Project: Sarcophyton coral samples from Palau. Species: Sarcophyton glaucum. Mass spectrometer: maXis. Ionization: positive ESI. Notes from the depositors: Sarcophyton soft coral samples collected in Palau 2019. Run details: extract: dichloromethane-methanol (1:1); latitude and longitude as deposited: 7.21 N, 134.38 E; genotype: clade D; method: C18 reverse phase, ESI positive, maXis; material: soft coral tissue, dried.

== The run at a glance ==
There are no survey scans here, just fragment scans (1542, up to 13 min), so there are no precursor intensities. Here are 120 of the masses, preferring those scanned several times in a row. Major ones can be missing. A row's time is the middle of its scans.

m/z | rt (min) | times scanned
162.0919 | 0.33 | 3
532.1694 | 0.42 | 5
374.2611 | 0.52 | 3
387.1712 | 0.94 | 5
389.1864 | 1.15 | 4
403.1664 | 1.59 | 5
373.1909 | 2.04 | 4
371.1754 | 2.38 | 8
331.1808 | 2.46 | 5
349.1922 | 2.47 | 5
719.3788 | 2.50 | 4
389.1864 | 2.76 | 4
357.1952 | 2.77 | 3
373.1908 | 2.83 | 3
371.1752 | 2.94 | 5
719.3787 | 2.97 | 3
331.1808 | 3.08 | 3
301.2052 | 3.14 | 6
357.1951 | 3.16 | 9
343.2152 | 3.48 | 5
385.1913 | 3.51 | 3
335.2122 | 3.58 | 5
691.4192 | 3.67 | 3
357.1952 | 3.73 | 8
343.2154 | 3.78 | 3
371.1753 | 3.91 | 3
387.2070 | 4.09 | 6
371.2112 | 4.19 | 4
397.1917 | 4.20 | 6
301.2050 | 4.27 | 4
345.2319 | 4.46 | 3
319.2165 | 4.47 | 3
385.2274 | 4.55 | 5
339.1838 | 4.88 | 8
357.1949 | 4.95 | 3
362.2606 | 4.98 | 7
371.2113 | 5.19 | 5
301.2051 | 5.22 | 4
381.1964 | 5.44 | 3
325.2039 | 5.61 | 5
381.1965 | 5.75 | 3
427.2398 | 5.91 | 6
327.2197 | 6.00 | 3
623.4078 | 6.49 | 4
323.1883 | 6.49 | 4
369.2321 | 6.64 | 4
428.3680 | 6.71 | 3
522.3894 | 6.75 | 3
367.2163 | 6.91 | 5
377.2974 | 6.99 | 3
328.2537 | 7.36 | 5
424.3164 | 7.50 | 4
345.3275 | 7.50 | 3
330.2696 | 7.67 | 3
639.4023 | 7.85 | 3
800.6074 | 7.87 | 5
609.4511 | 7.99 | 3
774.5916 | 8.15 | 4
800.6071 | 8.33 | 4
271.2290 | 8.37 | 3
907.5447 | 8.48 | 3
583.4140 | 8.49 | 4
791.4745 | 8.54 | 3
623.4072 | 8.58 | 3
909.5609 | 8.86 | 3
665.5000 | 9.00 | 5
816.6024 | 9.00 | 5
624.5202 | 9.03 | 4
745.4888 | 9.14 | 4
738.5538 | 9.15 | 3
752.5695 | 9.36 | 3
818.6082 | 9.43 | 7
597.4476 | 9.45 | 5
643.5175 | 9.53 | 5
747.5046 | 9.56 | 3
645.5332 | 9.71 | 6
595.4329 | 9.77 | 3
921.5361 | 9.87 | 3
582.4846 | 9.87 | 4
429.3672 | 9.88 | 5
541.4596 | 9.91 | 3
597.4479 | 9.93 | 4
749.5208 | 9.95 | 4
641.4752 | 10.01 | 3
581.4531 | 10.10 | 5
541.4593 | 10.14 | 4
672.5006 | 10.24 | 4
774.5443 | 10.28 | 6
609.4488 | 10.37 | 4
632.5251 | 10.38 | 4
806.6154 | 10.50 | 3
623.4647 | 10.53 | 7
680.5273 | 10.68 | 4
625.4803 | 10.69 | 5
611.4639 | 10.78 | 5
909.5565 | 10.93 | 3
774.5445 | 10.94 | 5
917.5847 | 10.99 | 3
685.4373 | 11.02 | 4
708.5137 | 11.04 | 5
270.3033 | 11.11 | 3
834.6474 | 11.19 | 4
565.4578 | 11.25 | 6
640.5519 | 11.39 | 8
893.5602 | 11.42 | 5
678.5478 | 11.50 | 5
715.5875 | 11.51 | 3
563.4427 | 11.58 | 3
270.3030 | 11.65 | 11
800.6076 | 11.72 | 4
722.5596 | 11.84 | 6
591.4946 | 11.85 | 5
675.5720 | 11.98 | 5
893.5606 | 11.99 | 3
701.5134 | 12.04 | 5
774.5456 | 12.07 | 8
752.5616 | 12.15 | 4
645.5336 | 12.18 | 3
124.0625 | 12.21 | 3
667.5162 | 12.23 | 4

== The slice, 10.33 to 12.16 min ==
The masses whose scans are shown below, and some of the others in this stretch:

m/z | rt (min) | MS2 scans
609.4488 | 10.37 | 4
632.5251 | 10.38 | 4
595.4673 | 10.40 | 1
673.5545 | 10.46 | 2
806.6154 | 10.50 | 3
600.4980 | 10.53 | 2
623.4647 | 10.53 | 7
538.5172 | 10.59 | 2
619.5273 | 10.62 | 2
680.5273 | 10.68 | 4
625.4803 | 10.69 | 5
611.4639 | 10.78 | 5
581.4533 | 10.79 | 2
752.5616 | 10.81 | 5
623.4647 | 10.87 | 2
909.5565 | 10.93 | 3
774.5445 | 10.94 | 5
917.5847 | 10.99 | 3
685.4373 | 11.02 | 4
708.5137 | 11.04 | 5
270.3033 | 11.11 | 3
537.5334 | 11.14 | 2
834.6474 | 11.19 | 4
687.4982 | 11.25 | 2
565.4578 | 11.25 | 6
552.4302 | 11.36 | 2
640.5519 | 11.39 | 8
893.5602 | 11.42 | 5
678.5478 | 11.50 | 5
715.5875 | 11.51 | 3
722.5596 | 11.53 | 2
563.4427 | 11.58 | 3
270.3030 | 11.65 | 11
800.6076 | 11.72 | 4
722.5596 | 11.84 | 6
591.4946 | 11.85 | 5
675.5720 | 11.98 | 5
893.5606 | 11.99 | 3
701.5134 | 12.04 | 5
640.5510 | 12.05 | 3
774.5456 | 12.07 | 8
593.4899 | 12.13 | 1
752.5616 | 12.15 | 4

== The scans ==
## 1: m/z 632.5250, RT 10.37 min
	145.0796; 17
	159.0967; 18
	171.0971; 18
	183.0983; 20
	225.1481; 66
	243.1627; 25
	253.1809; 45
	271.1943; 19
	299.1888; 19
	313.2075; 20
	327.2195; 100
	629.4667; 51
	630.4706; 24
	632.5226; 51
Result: Ion formula probably C37H71NNaO5+. The call may need more than this one scan.

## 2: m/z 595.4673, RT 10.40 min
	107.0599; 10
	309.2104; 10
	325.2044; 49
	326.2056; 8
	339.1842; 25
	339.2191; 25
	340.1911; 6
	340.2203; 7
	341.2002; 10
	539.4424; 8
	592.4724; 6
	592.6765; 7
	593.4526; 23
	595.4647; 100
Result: Low-mass fragments fit 107.0599 C6H7N2+.

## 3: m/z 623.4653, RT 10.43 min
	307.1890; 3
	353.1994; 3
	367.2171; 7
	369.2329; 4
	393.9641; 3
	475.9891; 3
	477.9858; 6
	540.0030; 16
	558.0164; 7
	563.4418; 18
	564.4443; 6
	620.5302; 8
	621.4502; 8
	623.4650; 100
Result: Neutral losses: C2H4O2 to 563.4418.

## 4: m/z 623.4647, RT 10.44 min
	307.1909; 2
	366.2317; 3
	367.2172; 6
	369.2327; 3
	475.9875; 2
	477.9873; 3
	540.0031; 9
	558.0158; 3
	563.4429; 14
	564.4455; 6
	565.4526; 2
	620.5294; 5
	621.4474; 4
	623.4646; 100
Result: Neutral losses: C2H4O2 to 563.4429.

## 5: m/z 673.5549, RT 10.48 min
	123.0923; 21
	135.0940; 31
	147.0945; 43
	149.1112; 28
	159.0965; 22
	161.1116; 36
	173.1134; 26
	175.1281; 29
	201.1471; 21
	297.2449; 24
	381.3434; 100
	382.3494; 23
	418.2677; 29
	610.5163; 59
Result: Low-mass fragments fit 123.0923 C7H11N2+.

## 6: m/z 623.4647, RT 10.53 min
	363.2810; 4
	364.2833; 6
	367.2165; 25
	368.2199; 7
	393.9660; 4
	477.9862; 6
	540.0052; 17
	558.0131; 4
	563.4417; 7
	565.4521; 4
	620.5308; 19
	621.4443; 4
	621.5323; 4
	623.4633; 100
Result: Neutral losses: C2H4O2 to 563.4417.

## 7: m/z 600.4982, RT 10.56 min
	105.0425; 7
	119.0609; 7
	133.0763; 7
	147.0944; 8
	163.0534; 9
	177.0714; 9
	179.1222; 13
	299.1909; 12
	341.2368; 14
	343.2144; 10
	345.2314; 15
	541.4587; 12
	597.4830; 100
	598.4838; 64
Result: Low-mass fragments fit 119.0609 C7H7N2+.

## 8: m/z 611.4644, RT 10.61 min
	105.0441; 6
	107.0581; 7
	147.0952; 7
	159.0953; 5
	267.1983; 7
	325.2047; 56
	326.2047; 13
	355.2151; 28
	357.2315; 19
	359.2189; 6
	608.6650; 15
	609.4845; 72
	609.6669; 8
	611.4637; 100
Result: Low-mass fragments fit 105.0441 C6H5N2+.

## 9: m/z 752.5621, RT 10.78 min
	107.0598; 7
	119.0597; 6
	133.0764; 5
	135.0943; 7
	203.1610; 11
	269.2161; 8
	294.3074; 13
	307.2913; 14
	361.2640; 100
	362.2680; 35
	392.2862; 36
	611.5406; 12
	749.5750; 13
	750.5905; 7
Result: Neutral losses: C2H8NO4P to 611.5406. Low-mass fragments fit 107.0598 C6H7N2+.

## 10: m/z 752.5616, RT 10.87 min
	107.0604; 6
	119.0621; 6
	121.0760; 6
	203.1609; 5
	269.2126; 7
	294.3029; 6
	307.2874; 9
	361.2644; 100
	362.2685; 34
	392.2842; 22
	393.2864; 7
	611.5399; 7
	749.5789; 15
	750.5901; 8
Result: Low-mass fragments fit 107.0604 C6H7N2+.

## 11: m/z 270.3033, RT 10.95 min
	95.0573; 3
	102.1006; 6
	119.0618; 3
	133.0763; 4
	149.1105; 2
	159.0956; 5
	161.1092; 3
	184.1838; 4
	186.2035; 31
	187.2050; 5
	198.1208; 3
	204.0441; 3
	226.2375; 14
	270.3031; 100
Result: Not annotated.

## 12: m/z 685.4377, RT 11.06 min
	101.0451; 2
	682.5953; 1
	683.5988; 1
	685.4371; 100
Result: The ion is C42H63NaO4P+. This ion alone may not settle the call.

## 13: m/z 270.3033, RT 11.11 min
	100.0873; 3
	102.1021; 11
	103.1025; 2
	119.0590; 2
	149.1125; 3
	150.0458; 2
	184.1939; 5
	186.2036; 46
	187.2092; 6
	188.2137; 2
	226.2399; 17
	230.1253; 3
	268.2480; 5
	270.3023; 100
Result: Unassigned.

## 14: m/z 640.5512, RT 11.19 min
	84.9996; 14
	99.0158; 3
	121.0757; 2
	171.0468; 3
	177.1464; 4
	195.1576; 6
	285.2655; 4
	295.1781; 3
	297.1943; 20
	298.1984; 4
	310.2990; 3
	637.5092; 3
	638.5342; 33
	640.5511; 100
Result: Unknown.

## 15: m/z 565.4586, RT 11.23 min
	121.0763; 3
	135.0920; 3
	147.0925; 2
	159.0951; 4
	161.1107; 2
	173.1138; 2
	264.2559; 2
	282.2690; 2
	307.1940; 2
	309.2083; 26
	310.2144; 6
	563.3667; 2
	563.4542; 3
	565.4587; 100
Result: Low-mass fragments fit 135.0920 C8H11N2+.

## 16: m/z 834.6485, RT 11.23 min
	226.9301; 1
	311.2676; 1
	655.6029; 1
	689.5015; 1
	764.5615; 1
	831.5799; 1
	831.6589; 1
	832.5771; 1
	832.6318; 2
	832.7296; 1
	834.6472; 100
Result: Ion formula probably C47H89NNaO9+. This ion alone may not settle the call.

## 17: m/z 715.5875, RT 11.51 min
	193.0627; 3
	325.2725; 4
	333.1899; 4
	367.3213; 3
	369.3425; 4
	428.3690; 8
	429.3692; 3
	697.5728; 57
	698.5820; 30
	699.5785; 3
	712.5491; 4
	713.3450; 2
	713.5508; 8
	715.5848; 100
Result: Ion formula probably C45H79O6+. A better scan would help confirm this.

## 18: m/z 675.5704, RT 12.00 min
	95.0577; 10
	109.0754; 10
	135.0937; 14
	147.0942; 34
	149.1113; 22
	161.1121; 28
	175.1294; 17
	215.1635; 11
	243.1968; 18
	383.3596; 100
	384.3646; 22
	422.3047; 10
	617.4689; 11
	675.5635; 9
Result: Low-mass fragments fit 109.0754 C6H9N2+.

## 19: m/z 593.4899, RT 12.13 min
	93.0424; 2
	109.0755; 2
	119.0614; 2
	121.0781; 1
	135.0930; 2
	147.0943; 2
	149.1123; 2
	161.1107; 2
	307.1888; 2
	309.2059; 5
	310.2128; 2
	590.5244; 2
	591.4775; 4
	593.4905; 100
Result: Low-mass fragments fit 109.0755 C6H9N2+.

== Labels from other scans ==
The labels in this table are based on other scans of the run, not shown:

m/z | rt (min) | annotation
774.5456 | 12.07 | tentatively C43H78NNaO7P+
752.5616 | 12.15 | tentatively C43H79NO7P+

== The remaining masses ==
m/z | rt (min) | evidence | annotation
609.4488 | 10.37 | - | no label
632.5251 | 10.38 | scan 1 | tentatively C37H71NNaO5+
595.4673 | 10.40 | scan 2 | no label
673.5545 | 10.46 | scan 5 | no label
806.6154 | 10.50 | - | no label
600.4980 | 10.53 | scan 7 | no label
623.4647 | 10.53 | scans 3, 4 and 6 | no label
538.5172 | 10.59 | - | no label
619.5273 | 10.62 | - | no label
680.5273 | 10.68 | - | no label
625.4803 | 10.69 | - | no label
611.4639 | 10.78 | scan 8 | no label
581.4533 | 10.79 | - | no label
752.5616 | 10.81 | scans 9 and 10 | no label
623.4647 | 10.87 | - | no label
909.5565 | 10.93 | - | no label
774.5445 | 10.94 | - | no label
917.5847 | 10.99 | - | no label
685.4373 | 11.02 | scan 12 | probably C42H63NaO4P+
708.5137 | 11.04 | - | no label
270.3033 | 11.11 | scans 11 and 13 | no label
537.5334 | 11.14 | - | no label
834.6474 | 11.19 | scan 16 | tentatively C47H89NNaO9+
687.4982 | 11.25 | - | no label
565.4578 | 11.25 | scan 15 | no label
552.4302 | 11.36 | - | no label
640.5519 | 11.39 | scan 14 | no label
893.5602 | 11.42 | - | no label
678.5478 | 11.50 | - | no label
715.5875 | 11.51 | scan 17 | tentatively C45H79O6+
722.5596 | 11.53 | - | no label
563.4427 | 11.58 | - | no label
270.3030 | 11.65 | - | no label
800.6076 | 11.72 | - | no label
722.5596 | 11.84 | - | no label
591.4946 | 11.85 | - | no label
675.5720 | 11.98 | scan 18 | no label
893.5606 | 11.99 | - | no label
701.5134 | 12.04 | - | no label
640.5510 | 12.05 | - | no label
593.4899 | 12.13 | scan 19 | no label